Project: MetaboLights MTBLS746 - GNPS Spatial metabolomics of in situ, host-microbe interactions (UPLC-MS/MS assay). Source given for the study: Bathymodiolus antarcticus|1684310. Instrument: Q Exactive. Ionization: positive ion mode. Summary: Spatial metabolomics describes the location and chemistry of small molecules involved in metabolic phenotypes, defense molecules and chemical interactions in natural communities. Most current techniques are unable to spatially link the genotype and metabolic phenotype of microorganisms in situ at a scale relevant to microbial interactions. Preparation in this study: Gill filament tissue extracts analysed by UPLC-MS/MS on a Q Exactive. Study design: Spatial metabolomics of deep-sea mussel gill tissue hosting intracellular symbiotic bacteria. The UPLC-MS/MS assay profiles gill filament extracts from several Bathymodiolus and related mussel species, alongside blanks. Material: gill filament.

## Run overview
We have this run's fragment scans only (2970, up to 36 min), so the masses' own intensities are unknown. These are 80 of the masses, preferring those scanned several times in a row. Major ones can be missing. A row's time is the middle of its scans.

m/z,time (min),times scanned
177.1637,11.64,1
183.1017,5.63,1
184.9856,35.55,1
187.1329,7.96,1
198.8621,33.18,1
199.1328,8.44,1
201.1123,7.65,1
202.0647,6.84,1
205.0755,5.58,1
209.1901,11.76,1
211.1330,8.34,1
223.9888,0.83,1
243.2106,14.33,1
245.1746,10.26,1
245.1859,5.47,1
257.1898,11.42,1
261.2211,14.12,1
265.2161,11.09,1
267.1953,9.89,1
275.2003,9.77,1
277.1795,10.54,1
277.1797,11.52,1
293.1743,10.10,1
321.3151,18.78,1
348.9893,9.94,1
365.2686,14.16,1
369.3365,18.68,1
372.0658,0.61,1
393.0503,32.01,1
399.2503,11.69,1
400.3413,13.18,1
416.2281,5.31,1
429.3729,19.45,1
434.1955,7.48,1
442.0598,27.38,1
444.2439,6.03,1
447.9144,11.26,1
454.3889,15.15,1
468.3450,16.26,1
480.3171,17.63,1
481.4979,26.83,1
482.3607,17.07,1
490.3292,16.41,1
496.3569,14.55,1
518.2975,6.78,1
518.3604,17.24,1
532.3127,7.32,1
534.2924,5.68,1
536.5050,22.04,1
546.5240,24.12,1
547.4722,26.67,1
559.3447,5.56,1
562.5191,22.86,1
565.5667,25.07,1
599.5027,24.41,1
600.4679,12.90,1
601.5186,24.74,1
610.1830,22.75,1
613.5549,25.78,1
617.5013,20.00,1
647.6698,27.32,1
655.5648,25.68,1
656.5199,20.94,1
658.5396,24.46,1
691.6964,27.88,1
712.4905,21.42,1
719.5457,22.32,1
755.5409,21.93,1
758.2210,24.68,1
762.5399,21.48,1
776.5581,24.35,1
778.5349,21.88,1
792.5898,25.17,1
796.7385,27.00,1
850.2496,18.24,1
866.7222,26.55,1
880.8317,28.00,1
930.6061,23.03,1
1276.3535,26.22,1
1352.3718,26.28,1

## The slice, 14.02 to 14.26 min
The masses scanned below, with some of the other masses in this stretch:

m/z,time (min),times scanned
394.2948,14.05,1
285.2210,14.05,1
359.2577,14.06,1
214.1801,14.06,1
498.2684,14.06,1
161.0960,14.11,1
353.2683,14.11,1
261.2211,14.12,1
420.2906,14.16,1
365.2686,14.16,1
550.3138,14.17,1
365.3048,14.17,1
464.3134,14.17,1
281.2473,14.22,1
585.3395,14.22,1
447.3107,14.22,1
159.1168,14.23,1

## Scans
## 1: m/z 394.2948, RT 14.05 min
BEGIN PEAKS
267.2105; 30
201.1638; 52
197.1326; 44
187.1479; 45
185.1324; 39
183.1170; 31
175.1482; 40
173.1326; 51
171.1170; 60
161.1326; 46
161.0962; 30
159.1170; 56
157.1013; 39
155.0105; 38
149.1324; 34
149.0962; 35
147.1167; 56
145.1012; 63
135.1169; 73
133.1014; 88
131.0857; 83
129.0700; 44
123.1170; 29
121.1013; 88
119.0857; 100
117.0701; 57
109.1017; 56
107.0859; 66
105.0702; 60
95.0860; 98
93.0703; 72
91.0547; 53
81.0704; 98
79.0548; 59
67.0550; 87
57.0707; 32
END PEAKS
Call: Composition C23H40NO4+; not identified further.
Annotated peaks:
57.0707 C4H9+
67.0550 C5H7+
79.0548 C6H7+
81.0704 C6H9+
91.0547 C7H7+
93.0703 C7H9+
95.0860 C7H11+
105.0702 C8H9+
107.0859 C8H11+
109.1017 C8H13+
117.0701 C9H9+
119.0857 C9H11+
121.1013 C9H13+
123.1170 C9H15+
129.0700 C10H9+
131.0857 C10H11+
133.1014 C10H13+
135.1169 C10H15+
145.1012 C11H13+
147.1167 C11H15+
149.0962 C10H13O+
149.1324 C11H17+
157.1013 C12H13+
159.1170 C12H15+
161.0962 C11H13O+
161.1326 C12H17+
171.1170 C13H15+
173.1326 C13H17+
175.1482 C13H19+
183.1170 C14H15+
185.1324 C14H17+
187.1479 C14H19+
197.1326 C15H17+
201.1638 C15H21+ loss of C8H19NO4
267.2105 C20H27+

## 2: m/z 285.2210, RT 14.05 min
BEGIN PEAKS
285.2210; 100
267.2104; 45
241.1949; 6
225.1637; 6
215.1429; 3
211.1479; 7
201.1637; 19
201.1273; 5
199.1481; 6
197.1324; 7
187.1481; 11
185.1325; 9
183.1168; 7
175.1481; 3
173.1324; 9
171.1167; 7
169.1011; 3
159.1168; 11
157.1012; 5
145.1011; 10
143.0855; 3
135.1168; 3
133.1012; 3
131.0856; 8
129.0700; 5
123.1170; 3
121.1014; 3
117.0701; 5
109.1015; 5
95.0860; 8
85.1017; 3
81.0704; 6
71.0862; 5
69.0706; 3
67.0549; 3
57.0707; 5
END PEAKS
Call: Composition C20H29O+; not identified further.
Annotated peaks:
57.0707 C4H9+
67.0549 C5H7+
69.0706 C5H9+
71.0862 C5H11+
81.0704 C6H9+
85.1017 C6H13+
95.0860 C7H11+ loss of C13H18O
109.1015 C8H13+ loss of C12H16O
117.0701 C9H9+ loss of C11H20O
121.1014 C9H13+ loss of C11H16O
123.1170 C9H15+ loss of C11H14O
129.0700 C10H9+ loss of C10H20O
131.0856 C10H11+ loss of C10H18O
133.1012 C10H13+ loss of C10H16O
135.1168 C10H15+ loss of C10H14O
143.0855 C11H11+ loss of C9H18O
145.1011 C11H13+ loss of C9H16O
157.1012 C12H13+ loss of C8H16O
159.1168 C12H15+ loss of C8H14O
169.1011 C13H13+ loss of C7H16O
171.1167 C13H15+ loss of C7H14O
173.1324 C13H17+ loss of C7H12O
175.1481 C13H19+ loss of C7H10O
183.1168 C14H15+ loss of C6H14O
185.1325 C14H17+ loss of C6H12O
187.1481 C14H19+ loss of C6H10O
197.1324 C15H17+ loss of C5H12O
199.1481 C15H19+ loss of C5H10O
201.1273 C14H17O+ loss of C6H12
201.1637 C15H21+ loss of C5H8O
211.1479 C16H19+ loss of C4H10O
215.1429 C15H19O+ loss of C5H10
225.1637 C17H21+ loss of C3H8O
241.1949 C18H25+ loss of C2H4O
285.2210 C20H29O+ (precursor)

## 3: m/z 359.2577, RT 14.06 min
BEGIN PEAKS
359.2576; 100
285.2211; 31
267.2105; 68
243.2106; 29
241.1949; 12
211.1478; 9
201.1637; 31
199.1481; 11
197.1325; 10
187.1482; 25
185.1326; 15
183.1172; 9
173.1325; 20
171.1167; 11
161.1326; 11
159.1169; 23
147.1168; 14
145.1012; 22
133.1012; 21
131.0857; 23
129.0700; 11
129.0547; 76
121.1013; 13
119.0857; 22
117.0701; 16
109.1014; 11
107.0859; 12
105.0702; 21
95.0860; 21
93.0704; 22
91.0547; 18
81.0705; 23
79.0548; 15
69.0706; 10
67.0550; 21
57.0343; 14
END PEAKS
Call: Likely the lipid MG 20:5 (C23H36O4, [M+H-H2O]+).
Annotated peaks:
57.0343 C3H5O+
67.0550 C5H7+
69.0706 C5H9+
79.0548 C6H7+
81.0705 C6H9+
91.0547 C7H7+
93.0704 C7H9+
95.0860 C7H11+
105.0702 C8H9+
107.0859 C8H11+
109.1014 C8H13+
117.0701 C9H9+
119.0857 C9H11+
121.1013 C9H13+
129.0547 C6H9O3+
129.0700 C10H9+
131.0857 C10H11+
133.1012 C10H13+
145.1012 C11H13+
147.1168 C11H15+
159.1169 C12H15+
161.1326 C12H17+ loss of C11H18O3
171.1167 C13H15+ loss of C10H20O3
173.1325 C13H17+ loss of C10H18O3
183.1172 C14H15+ loss of C9H20O3
185.1326 C14H17+ loss of C9H18O3
187.1482 C14H19+ loss of C9H16O3
197.1325 C15H17+ loss of C8H18O3
199.1481 C15H19+ loss of C8H16O3
201.1637 C15H21+ loss of C8H14O3
211.1478 C16H19+ loss of C7H16O3
241.1949 C18H25+ loss of C5H10O3
243.2106 C18H27+ loss of C5H8O3
359.2576 C23H35O3+ (precursor)

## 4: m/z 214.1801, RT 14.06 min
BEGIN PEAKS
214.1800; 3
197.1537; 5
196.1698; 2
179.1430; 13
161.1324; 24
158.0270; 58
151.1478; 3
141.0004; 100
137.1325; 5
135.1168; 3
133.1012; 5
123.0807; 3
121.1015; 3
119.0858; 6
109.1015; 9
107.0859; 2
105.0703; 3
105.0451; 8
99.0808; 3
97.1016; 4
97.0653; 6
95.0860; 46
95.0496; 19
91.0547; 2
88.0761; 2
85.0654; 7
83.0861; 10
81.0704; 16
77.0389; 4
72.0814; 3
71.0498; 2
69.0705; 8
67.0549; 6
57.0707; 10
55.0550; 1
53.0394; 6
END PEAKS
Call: Likely formula C12H20O2 ([M+NH4]+, ion C12H24NO2+). Much of the strong signal is not assigned to this ion.

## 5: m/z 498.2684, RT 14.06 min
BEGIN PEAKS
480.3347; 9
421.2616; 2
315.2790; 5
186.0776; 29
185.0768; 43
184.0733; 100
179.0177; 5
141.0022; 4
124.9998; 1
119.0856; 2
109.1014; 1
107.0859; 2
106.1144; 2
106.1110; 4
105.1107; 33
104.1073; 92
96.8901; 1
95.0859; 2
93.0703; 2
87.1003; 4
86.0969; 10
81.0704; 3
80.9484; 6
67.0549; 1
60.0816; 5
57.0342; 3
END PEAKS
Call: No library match. Formula: undetermined. Low-mass fragments fit 104.1073 C5H14NO+, 86.0969 C5H12N+.

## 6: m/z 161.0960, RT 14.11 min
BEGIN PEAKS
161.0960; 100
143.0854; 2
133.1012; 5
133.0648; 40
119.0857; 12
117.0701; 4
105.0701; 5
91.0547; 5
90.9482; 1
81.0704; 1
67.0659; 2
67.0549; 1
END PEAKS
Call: Composition C11H13O+; not identified further.
Annotated peaks:
91.0547 C7H7+ loss of C4H6O
105.0701 C8H9+ loss of C3H4O
117.0701 C9H9+ loss of C2H4O
119.0857 C9H11+ loss of C2H2O
133.0648 C9H9O+ loss of C2H4
133.1012 C10H13+ loss of CO
143.0854 C11H11+ loss of H2O
161.0960 C11H13O+ (precursor)

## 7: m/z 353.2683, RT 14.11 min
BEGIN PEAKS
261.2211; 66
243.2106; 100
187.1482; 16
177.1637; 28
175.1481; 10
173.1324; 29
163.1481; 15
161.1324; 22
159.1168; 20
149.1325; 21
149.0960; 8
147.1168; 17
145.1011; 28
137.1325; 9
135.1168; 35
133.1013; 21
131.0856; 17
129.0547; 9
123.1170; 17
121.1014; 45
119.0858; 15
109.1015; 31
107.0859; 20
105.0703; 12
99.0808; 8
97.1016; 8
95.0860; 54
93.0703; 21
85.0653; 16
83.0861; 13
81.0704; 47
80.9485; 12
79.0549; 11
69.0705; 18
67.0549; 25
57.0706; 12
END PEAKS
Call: A weak lead: MG 18:3, C21H36O4, [M+H]+.
Annotated peaks:
57.0706 C4H9+
67.0549 C5H7+
69.0705 C5H9+
79.0549 C6H7+
81.0704 C6H9+
83.0861 C6H11+
85.0653 C5H9O+
93.0703 C7H9+
95.0860 C7H11+
97.1016 C7H13+
99.0808 C6H11O+
105.0703 C8H9+
107.0859 C8H11+
109.1015 C8H13+
119.0858 C9H11+
121.1014 C9H13+
123.1170 C9H15+
129.0547 C6H9O3+
131.0856 C10H11+
133.1013 C10H13+
135.1168 C10H15+
137.1325 C10H17+
145.1011 C11H13+
147.1168 C11H15+
149.0960 C10H13O+
149.1325 C11H17+
159.1168 C12H15+
161.1324 C12H17+ loss of C9H20O4
163.1481 C12H19+ loss of C9H18O4
173.1324 C13H17+
175.1481 C13H19+ loss of C8H18O4
177.1637 C13H21+ loss of C8H16O4
187.1482 C14H19+
243.2106 C18H27+
261.2211 C18H29O+ loss of C3H8O3

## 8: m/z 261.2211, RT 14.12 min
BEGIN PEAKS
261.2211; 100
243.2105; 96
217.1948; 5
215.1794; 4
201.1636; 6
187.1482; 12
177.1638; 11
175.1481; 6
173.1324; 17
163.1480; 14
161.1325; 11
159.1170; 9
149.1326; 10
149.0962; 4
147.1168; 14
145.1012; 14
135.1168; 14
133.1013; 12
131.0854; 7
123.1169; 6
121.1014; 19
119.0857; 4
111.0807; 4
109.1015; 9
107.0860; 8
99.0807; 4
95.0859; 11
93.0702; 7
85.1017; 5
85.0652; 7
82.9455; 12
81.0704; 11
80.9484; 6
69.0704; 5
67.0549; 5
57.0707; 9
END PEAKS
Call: Composition C18H29O+; not identified further.
Annotated peaks:
57.0707 C4H9+
67.0549 C5H7+ loss of C13H22O
69.0704 C5H9+ loss of C13H20O
81.0704 C6H9+ loss of C12H20O
85.0652 C5H9O+ loss of C13H20
85.1017 C6H13+ loss of C12H16O
93.0702 C7H9+ loss of C11H20O
95.0859 C7H11+ loss of C11H18O
99.0807 C6H11O+ loss of C12H18
107.0860 C8H11+ loss of C10H18O
109.1015 C8H13+ loss of C10H16O
111.0807 C7H11O+ loss of C11H18
119.0857 C9H11+ loss of C9H18O
121.1014 C9H13+ loss of C9H16O
123.1169 C9H15+ loss of C9H14O
131.0854 C10H11+ loss of C8H18O
133.1013 C10H13+ loss of C8H16O
135.1168 C10H15+ loss of C8H14O
145.1012 C11H13+ loss of C7H16O
147.1168 C11H15+ loss of C7H14O
149.0962 C10H13O+ loss of C8H16
149.1326 C11H17+ loss of C7H12O
159.1170 C12H15+ loss of C6H14O
161.1325 C12H17+ loss of C6H12O
163.1480 C12H19+ loss of C6H10O
173.1324 C13H17+ loss of C5H12O
175.1481 C13H19+ loss of C5H10O
177.1638 C13H21+ loss of C5H8O
187.1482 C14H19+ loss of C4H10O
201.1636 C15H21+ loss of C3H8O
215.1794 C16H23+ loss of C2H6O
217.1948 C16H25+ loss of C2H4O
243.2105 C18H27+ loss of H2O
261.2211 C18H29O+ (precursor)

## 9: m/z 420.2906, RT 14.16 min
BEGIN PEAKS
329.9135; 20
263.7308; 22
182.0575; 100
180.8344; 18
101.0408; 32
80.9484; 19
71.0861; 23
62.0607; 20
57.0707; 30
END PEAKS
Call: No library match. Formula: undetermined. Low-mass fragments fit 71.0861 C5H11+, 62.0607 C2H8NO+.

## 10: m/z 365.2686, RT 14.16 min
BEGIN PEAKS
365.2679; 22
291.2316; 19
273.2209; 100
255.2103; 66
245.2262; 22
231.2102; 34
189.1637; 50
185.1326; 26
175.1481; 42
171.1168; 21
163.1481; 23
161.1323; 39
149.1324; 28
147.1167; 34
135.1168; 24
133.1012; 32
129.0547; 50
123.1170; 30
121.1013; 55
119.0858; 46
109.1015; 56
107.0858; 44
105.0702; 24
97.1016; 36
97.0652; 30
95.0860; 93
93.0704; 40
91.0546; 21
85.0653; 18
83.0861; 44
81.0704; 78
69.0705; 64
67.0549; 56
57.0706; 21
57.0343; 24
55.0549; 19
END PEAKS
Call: Composition C22H37O4+; not identified further.
Annotated peaks:
55.0549 C4H7+
57.0343 C3H5O+
57.0706 C4H9+
67.0549 C5H7+
69.0705 C5H9+
81.0704 C6H9+
83.0861 C6H11+
85.0653 C5H9O+
91.0546 C7H7+
93.0704 C7H9+
95.0860 C7H11+
97.0652 C6H9O+
97.1016 C7H13+
105.0702 C8H9+
107.0858 C8H11+
109.1015 C8H13+
119.0858 C9H11+
121.1013 C9H13+
123.1170 C9H15+
129.0547 C6H9O3+
133.1012 C10H13+
135.1168 C10H15+
147.1167 C11H15+
149.1324 C11H17+
161.1323 C12H17+
163.1481 C12H19+
171.1168 C13H15+
175.1481 C13H19+ loss of C9H18O4
185.1326 C14H17+
189.1637 C14H21+ loss of C8H16O4
245.2262 C18H29+ loss of C4H8O4
365.2679 C22H37O4+ (precursor)

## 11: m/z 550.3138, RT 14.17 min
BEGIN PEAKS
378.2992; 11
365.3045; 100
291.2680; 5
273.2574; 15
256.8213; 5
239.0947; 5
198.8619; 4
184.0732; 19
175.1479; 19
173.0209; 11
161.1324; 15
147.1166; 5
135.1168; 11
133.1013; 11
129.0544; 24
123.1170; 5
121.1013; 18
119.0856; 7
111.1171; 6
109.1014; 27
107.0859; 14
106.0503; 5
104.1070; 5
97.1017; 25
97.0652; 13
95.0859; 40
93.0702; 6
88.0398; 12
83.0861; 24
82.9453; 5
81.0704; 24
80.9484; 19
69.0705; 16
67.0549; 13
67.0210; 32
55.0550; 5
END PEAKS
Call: Composition C26H49NO9P+; not identified further. Class: Glycerophospholipids.
Annotated peaks:
55.0550 C4H7+
67.0549 C5H7+
69.0705 C5H9+
81.0704 C6H9+
83.0861 C6H11+
88.0398 C3H6NO2+
93.0702 C7H9+
95.0859 C7H11+
97.0652 C6H9O+
97.1017 C7H13+
104.1070 C5H14NO+
106.0503 C3H8NO3+
107.0859 C8H11+
109.1014 C8H13+
111.1171 C8H15+
119.0856 C9H11+
121.1013 C9H13+
123.1170 C9H15+
129.0544 C6H9O3+
133.1013 C10H13+
135.1168 C10H15+
147.1166 C11H15+
161.1324 C12H17+
173.0209 C3H10O6P+
175.1479 C13H19+
184.0732 C5H15NO4P+

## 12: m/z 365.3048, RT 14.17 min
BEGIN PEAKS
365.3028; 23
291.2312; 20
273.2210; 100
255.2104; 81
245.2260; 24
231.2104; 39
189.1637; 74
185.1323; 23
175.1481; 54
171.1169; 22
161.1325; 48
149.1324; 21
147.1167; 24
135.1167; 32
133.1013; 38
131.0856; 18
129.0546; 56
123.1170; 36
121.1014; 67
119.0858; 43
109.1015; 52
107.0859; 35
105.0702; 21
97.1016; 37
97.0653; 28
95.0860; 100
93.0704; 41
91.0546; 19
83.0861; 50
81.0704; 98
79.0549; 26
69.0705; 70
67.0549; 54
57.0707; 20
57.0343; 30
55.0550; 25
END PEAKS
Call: Composition C23H41O3+; not identified further.
Annotated peaks:
55.0550 C4H7+
57.0343 C3H5O+
57.0707 C4H9+
67.0549 C5H7+
69.0705 C5H9+
79.0549 C6H7+
81.0704 C6H9+
83.0861 C6H11+
91.0546 C7H7+
93.0704 C7H9+
95.0860 C7H11+
97.0653 C6H9O+
97.1016 C7H13+
105.0702 C8H9+
107.0859 C8H11+
109.1015 C8H13+
119.0858 C9H11+
121.1014 C9H13+
123.1170 C9H15+
129.0546 C6H9O3+
131.0856 C10H11+
133.1013 C10H13+
135.1167 C10H15+
147.1167 C11H15+
149.1324 C11H17+
161.1325 C12H17+
171.1169 C13H15+
175.1481 C13H19+ loss of C10H22O3
185.1323 C14H17+
189.1637 C14H21+ loss of C9H20O3
231.2104 C17H27+ loss of C6H14O3
365.3028 C23H41O3+ (precursor)

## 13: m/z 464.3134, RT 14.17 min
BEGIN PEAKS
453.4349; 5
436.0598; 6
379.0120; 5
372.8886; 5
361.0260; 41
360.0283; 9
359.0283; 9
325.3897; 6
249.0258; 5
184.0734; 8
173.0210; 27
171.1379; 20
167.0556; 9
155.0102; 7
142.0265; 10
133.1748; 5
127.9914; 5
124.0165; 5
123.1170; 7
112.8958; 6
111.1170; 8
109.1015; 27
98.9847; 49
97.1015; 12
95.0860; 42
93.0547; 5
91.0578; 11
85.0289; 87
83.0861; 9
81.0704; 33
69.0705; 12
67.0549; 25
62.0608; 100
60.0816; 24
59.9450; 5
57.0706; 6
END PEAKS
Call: A weak lead: LPE O-18:2, C23H46NO6P, [M+H]+.
Annotated peaks:
57.0706 C4H9+
60.0816 C3H10N+
62.0608 C2H8NO+
67.0549 C5H7+
69.0705 C5H9+
81.0704 C6H9+
83.0861 C6H11+
85.0289 C4H5O2+
93.0547 C3H9O3+
95.0860 C7H11+
97.1015 C7H13+
98.9847 H4O4P+
109.1015 C8H13+
111.1170 C8H15+
123.1170 C9H15+
124.0165 C2H7NO3P+
142.0265 C2H9NO4P+
155.0102 C3H8O5P+
171.1379 C10H19O2+
173.0210 C3H10O6P+
184.0734 C5H15NO4P+

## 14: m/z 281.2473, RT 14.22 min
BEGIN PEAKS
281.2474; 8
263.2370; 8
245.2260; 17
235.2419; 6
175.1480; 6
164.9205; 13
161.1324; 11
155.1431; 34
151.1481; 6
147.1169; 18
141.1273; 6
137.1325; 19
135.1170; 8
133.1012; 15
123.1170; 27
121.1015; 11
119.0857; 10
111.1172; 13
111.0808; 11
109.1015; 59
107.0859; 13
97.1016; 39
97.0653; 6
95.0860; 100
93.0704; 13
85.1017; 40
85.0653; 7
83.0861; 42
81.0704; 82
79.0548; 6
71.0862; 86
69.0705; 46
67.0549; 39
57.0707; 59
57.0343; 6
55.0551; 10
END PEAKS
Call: Composition C18H33O2+; not identified further.
Annotated peaks:
55.0551 C4H7+
57.0343 C3H5O+
57.0707 C4H9+
67.0549 C5H7+
69.0705 C5H9+
71.0862 C5H11+
79.0548 C6H7+
81.0704 C6H9+
83.0861 C6H11+ loss of C12H22O2
85.0653 C5H9O+ loss of C13H24O
85.1017 C6H13+ loss of C12H20O2
93.0704 C7H9+ loss of C11H24O2
95.0860 C7H11+ loss of C11H22O2
97.0653 C6H9O+ loss of C12H24O
97.1016 C7H13+ loss of C11H20O2
107.0859 C8H11+ loss of C10H22O2
109.1015 C8H13+ loss of C10H20O2
111.0808 C7H11O+ loss of C11H22O
111.1172 C8H15+ loss of C10H18O2
119.0857 C9H11+
121.1015 C9H13+ loss of C9H20O2
123.1170 C9H15+ loss of C9H18O2
133.1012 C10H13+
135.1170 C10H15+ loss of C8H18O2
137.1325 C10H17+ loss of C8H16O2
141.1273 C9H17O+ loss of C9H16O
147.1169 C11H15+
151.1481 C11H19+ loss of C7H14O2
155.1431 C10H19O+ loss of C8H14O
235.2419 C17H31+ loss of CH2O2
263.2370 C18H31O+ loss of H2O
281.2474 C18H33O2+ (precursor)

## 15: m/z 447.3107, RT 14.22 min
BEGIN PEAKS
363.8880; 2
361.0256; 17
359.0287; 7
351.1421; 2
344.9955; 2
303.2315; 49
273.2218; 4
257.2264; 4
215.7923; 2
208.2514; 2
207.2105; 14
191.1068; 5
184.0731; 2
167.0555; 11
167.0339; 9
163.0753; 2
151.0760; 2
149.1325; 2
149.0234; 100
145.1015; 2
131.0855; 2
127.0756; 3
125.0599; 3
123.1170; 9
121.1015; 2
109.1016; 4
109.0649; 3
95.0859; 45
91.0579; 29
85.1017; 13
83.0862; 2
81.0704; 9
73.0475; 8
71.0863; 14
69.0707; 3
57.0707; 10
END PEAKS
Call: Best ion formula, uncertain: C27H43O5+.
Annotated peaks:
57.0707 C4H9+
71.0863 C5H11+
81.0704 C6H9+
85.1017 C6H13+
95.0859 C7H11+
123.1170 C9H15+
149.0234 C8H5O3+
167.0339 C8H7O4+
191.1068 C12H15O2+
207.2105 C15H27+
257.2264 C19H29+ loss of C8H14O5

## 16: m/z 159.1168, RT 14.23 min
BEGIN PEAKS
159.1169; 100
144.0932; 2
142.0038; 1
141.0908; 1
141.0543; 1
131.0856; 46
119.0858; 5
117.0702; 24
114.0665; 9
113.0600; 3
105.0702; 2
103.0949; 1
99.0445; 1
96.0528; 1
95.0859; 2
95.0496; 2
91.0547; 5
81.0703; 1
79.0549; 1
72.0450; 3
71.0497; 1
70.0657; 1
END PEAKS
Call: Composition C12H15+; not identified further. May be an in-source fragment.
Annotated peaks:
91.0547 C7H7+ loss of C5H8
95.0859 C7H11+ loss of C5H4
105.0702 C8H9+ loss of C4H6
117.0702 C9H9+ loss of C3H6
119.0858 C9H11+ loss of C3H4
131.0856 C10H11+ loss of C2H4
159.1169 C12H15+ (precursor)

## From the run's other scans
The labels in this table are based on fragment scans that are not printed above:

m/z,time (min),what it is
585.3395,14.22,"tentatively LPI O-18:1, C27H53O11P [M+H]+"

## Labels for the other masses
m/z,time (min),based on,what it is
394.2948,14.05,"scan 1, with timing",probably [M+NH4]+ of the molecule that gives 359.2577 (likely MG 20:5)
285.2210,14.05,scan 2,C20H29O+
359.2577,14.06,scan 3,"likely MG 20:5, C23H36O4 [M+H-H2O]+"
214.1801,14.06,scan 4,probably C12H20O2 [M+NH4]+ (the spectrum may be mixed)
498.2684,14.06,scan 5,unknown
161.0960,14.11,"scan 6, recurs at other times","C11H13O+ (perhaps background, or a peak's tail)"
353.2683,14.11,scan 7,"tentatively MG 18:3, C21H36O4 [M+H]+"
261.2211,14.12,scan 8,C18H29O+
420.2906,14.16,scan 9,unknown
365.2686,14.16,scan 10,C22H37O4+
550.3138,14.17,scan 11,C26H49NO9P+
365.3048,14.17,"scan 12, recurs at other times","C23H41O3+ (perhaps background, or a peak's tail)"
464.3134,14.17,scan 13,"tentatively LPE O-18:2, C23H46NO6P [M+H]+"
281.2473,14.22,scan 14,C18H33O2+
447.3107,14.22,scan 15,tentatively C27H43O5+
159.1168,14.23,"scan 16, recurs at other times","C12H15+ (perhaps background, or a peak's tail)"

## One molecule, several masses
- At 14.06 min, 2 masses probably come from one molecule, likely MG 20:5 (C23H36O4): 359.2577 [M+H-H2O]+ and 394.2948 [M+NH4]+.